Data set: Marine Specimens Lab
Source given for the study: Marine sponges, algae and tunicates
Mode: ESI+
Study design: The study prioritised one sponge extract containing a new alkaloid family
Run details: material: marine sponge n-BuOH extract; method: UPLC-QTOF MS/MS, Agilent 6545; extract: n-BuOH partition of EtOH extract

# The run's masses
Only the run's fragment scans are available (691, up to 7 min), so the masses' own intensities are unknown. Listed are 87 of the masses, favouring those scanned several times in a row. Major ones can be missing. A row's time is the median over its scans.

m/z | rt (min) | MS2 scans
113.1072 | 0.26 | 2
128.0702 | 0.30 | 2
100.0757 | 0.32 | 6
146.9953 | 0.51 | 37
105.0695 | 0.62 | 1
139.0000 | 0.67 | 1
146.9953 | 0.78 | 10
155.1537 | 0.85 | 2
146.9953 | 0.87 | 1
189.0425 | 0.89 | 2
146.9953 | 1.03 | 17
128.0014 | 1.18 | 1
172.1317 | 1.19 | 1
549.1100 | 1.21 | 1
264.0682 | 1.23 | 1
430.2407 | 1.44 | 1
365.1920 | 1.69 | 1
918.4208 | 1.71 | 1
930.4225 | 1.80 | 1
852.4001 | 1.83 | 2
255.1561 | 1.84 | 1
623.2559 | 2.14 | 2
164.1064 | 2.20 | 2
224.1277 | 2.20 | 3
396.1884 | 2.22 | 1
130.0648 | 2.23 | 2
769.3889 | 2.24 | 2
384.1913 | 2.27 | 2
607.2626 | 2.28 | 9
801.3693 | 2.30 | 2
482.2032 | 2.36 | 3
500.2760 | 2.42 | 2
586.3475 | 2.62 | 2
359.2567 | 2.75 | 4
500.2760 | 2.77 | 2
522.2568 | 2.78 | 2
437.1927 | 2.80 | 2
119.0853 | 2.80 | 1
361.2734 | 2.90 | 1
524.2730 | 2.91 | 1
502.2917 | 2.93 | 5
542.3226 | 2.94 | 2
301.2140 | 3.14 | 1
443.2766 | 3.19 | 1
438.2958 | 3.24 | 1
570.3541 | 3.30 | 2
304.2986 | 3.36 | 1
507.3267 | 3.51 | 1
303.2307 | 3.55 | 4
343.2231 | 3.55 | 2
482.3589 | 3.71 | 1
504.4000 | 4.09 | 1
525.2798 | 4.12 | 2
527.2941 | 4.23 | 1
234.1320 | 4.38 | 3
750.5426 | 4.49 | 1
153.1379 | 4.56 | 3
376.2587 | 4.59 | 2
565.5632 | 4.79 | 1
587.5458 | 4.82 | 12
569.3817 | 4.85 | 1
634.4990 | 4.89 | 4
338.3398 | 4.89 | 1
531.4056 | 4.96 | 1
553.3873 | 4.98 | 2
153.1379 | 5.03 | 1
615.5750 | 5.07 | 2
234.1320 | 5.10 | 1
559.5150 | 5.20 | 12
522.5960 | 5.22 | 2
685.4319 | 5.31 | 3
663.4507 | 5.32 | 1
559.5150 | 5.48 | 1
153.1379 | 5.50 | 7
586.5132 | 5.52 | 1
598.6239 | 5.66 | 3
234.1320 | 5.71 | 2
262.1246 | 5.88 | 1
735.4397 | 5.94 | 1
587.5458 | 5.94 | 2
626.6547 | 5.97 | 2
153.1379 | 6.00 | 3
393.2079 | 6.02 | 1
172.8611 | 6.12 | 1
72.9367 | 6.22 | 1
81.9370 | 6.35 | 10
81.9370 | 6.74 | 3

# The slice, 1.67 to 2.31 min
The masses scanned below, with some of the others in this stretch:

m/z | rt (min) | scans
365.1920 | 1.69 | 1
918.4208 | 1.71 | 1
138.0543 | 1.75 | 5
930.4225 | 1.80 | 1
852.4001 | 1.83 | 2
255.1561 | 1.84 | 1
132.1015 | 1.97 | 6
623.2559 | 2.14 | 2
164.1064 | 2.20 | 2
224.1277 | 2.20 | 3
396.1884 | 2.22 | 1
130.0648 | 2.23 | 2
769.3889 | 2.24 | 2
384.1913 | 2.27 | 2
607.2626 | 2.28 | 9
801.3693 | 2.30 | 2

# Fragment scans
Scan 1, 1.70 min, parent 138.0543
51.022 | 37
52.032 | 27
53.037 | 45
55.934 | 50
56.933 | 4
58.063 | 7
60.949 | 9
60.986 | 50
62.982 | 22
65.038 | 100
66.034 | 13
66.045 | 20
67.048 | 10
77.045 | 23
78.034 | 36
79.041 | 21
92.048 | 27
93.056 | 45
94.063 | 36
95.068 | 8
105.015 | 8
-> The ion is C7H8NO2+. (p = 1.00). Class: Pyridines and derivatives.
Peak formulas, by exact mass: 51.022 C4H3+ (C3H5NO2 lost); 53.037 C4H5+ (C3H3NO2 lost); 65.038 C5H5+ (C2H3NO2 lost); 66.034 C4H4N+ (C3H4O2 lost); 78.034 C5H4N+ (C2H4O2 lost); 92.048 C6H6N+ (CH2O2 lost)

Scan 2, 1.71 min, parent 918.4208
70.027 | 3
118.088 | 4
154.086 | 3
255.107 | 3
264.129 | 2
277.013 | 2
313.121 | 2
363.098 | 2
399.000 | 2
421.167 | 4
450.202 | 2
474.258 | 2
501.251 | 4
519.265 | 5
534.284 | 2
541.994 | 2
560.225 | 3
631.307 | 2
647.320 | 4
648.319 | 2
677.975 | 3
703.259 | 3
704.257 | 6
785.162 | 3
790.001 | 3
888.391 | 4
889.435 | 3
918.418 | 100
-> Fragments with one fitting formula: 70.027 C3H4NO+.

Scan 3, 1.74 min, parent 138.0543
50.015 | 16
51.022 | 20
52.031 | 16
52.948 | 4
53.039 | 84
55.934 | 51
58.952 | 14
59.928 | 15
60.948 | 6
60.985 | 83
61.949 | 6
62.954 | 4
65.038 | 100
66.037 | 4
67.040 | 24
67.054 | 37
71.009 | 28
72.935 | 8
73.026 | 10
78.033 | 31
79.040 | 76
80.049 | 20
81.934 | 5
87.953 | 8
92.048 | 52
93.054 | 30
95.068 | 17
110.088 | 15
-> The ion is C7H8NO2+. (p = 1.00). Class: Pyridines and derivatives.
Peak formulas, by exact mass: 51.022 C4H3+ (C3H5NO2 lost); 53.039 C4H5+ (C3H3NO2 lost); 65.038 C5H5+ (C2H3NO2 lost); 67.054 C5H7+ (C2HNO2 lost); 78.033 C5H4N+ (C2H4O2 lost); 80.049 C5H6N+ (C2H2O2 lost); 92.048 C6H6N+ (CH2O2 lost)

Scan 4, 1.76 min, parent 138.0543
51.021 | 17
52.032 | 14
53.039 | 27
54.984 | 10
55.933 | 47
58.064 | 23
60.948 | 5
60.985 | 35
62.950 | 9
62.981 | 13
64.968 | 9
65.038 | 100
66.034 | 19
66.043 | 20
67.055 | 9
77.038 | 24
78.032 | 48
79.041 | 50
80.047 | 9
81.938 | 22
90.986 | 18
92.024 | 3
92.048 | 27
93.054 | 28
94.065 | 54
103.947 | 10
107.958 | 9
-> The ion is C7H8NO2+. (p = 1.00). Class: Pyridines and derivatives.
Peak formulas, by exact mass: 51.021 C4H3+ (C3H5NO2 lost); 53.039 C4H5+ (C3H3NO2 lost); 65.038 C5H5+ (C2H3NO2 lost); 66.034 C4H4N+ (C3H4O2 lost); 67.055 C5H7+ (C2HNO2 lost); 77.038 C6H5+ (CH3NO2 lost); 78.032 C5H4N+ (C2H4O2 lost); 92.048 C6H6N+ (CH2O2 lost); 94.065 C6H8N+ (CO2 lost)

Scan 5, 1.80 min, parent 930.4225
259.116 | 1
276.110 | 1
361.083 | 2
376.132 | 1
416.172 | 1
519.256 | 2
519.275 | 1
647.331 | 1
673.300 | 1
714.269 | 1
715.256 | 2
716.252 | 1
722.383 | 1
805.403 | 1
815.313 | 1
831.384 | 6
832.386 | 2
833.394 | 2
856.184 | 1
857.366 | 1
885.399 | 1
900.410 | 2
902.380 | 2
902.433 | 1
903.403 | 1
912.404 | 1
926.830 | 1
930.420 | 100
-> Losses from the precursor: CO to 902.433, CH2O to 900.410, CH3NO to 885.399.

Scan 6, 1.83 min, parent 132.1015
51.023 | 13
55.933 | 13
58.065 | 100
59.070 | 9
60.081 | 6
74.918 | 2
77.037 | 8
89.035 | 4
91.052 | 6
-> The ion is C6H14NO2+. (p = 1.00). Class: Carboxylic acids and derivatives.
Peak formulas, by exact mass: 51.023 C4H3+; 58.065 C3H8N+ (C3H6O2 lost); 60.081 C3H10N+ (C3H4O2 lost)

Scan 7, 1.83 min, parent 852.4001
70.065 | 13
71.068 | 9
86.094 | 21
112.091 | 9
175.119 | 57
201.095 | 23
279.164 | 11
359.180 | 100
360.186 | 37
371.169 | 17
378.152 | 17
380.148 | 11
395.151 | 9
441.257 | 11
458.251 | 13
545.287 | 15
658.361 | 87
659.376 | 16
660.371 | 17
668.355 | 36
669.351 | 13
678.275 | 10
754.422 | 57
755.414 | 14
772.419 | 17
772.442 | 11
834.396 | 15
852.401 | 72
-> Losses from the precursor: H2O to 834.396, H3PO4 to 754.422. Fragments with one fitting formula: 70.065 C4H8N+.

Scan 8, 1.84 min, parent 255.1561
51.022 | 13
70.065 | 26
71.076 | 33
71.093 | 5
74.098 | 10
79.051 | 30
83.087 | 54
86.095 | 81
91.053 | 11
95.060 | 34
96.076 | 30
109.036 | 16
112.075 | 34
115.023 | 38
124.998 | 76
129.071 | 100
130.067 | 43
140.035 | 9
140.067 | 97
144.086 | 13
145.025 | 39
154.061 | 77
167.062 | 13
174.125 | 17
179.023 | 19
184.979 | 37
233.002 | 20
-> Fragments with one fitting formula: 86.095 C5H12N+, 83.087 C6H11+, 70.065 C4H8N+.

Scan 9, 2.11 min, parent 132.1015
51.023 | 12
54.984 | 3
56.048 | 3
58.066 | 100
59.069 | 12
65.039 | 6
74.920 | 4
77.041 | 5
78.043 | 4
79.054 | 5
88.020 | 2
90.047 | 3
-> The ion is C6H14NO2+. This scan alone may not settle the call. (p = 0.98).
Peak formulas, by exact mass: 51.023 C4H3+; 58.066 C3H8N+ (C3H6O2 lost); 65.039 C5H5+; 79.054 C6H7+ (2 H2O + NH3 lost)
Candidates, with the chance of each: Alanine betaine, CC(C(=O)[O-])[N+](C)(C)C as [M+H]+ 0.30; (2-methoxy-2-oxoethyl)-trimethylazanium, COC(=O)C[N+](C)(C)C as [M]+ 0.06; Beta-alanine betaine, C[N+](C)(C)CCC(=O)[O-] as [M+H]+ 0.04; (3-hydroxy-2-oxopropyl)-trimethylazanium, C[N+](C)(C)CC(=O)CO as [M]+ 0.03; none of these 0.57

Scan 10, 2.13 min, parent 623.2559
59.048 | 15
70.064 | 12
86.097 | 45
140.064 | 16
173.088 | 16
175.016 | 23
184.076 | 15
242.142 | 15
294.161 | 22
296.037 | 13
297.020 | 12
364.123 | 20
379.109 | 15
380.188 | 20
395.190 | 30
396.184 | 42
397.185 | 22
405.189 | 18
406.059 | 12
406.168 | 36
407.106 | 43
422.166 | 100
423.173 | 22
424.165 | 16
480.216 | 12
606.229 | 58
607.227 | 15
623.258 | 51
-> Losses from the precursor: NH3 to 606.229. Fragments with one fitting formula: 86.097 C5H12N+, 70.064 C4H8N+. Ranked ion formulas (unconfirmed): C31H40N2NaO10+, score 0.13.

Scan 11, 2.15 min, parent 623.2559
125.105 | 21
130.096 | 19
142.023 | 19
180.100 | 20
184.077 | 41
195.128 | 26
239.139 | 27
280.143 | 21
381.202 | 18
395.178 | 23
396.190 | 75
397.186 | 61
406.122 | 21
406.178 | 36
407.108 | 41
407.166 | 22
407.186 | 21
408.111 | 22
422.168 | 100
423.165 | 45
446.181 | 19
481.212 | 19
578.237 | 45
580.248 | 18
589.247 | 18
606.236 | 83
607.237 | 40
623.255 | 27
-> Losses from the precursor: HNCO to 580.248, CH3NO to 578.237.

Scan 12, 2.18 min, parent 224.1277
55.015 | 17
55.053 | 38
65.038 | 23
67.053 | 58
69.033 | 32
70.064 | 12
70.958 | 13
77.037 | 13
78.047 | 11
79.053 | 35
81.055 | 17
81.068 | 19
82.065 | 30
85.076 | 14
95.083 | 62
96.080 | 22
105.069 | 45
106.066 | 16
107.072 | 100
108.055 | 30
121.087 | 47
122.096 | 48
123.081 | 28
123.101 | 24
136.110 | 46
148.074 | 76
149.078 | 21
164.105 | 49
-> The ion is C12H18NO3+. (p = 0.99).
Peak formulas, by exact mass: 55.053 C4H7+; 65.038 C5H5+; 69.033 C4H5O+; 70.064 C4H8N+; 77.037 C6H5+; 79.053 C6H7+; 81.068 C6H9+; 82.065 C5H8N+; 96.080 C6H10N+; 105.069 C8H9+; 106.066 C7H8N+; 121.087 C5H13O3+; 122.096 C8H12N+; 123.081 C8H11O+; 148.074 C9H10NO+ (C3H8O2 lost); 164.105 C10H14NO+ (C2H4O2 lost)

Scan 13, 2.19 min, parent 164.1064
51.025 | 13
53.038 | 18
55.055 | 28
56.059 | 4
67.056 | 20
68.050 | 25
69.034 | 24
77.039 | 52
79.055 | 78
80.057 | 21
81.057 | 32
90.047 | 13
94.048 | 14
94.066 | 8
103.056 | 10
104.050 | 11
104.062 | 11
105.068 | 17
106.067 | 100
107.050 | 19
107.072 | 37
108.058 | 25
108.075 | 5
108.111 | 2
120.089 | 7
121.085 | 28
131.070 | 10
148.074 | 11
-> Likely formula C10H13NO ([M+H]+, ion C10H14NO+). This scan alone may not settle the call. (p = 0.78).
Peak formulas, by exact mass: 53.038 C4H5+; 55.055 C4H7+; 67.056 C5H7+ (C5H7NO lost); 68.050 C4H6N+ (C6H8O lost); 69.034 C4H5O+ (C6H9N lost); 77.039 C6H5+ (C4H9NO lost); 79.055 C6H7+ (C4H7NO lost); 94.066 C6H8N+ (C4H6O lost); 103.056 C8H7+ (C2H7NO lost); 104.050 C7H6N+ (C3H8O lost); 107.050 C7H7O+ (C3H7N lost)

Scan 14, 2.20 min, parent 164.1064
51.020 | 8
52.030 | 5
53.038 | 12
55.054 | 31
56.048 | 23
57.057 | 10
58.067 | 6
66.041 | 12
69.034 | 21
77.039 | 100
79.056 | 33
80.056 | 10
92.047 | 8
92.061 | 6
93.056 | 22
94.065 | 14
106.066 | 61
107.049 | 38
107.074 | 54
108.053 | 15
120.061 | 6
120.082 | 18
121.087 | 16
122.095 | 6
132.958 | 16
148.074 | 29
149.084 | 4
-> Likely formula C10H13NO ([M+H]+, ion C10H14NO+). (p = 0.84).
Peak formulas, by exact mass: 53.038 C4H5+; 55.054 C4H7+; 69.034 C4H5O+ (C6H9N lost); 77.039 C6H5+ (C4H9NO lost); 94.065 C6H8N+ (C4H6O lost); 106.066 C7H8N+ (C3H6O lost); 107.049 C7H7O+ (C3H7N lost); 122.095 C8H12N+ (C2H2O lost); 148.074 C9H10NO+ (CH4 lost)

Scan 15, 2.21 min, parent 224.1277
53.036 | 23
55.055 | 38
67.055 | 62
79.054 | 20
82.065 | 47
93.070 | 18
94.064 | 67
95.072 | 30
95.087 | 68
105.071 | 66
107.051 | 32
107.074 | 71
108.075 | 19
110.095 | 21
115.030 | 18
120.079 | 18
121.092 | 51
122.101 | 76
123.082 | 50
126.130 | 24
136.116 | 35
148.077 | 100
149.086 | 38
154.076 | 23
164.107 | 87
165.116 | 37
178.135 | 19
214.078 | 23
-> Ion formula probably C12H18NO3+. Some main peaks are unassigned, so the spectrum may be mixed.

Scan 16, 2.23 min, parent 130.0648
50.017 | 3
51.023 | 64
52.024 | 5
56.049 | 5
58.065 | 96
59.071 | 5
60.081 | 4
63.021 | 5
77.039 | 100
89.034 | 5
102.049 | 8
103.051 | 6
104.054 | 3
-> The ion is C9H8N+. (p = 1.00).
Peak formulas, by exact mass: 51.023 C4H3+ (C5H5N lost); 77.039 C6H5+ (C3H3N lost)

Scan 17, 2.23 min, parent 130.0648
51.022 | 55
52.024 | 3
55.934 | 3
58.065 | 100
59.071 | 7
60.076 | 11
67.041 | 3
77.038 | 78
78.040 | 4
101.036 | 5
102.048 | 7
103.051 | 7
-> The ion is C9H8N+. (p = 1.00).
Peak formulas, by exact mass: 51.022 C4H3+ (C5H5N lost); 77.038 C6H5+ (C3H3N lost)

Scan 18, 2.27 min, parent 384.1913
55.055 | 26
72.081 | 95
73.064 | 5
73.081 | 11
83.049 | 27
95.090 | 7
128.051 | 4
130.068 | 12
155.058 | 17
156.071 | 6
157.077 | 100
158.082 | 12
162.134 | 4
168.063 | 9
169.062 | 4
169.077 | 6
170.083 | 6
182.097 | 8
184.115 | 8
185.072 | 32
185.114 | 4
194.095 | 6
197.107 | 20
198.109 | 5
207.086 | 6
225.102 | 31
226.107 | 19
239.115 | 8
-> Fragments with one fitting formula: 72.081 C4H10N+, 55.055 C4H7+.

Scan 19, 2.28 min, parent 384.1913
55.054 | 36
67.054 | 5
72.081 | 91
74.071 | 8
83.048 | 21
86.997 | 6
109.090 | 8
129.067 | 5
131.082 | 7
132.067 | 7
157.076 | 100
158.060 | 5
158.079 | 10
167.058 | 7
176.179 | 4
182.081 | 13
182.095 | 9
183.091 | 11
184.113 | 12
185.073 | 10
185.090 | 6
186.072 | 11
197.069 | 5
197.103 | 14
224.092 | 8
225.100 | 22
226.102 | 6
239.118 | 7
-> Fragments with one fitting formula: 74.071 C2H8N3+, 72.081 C4H10N+, 55.054 C4H7+.

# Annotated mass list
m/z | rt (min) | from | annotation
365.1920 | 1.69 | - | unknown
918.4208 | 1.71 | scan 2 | unknown
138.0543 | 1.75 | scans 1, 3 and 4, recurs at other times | C7H8NO2+ (perhaps background, or a peak's tail)
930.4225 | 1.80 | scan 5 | unknown
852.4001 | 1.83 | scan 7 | unknown
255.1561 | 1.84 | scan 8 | unknown
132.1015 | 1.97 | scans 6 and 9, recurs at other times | C6H14NO2+ (perhaps background, or a peak's tail)
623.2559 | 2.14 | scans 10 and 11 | unknown
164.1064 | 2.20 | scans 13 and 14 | probably C10H13NO [M+H]+
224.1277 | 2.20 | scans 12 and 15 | C12H18NO3+
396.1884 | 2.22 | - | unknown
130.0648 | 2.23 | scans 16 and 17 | C9H8N+
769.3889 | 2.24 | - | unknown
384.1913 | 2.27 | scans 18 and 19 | unknown
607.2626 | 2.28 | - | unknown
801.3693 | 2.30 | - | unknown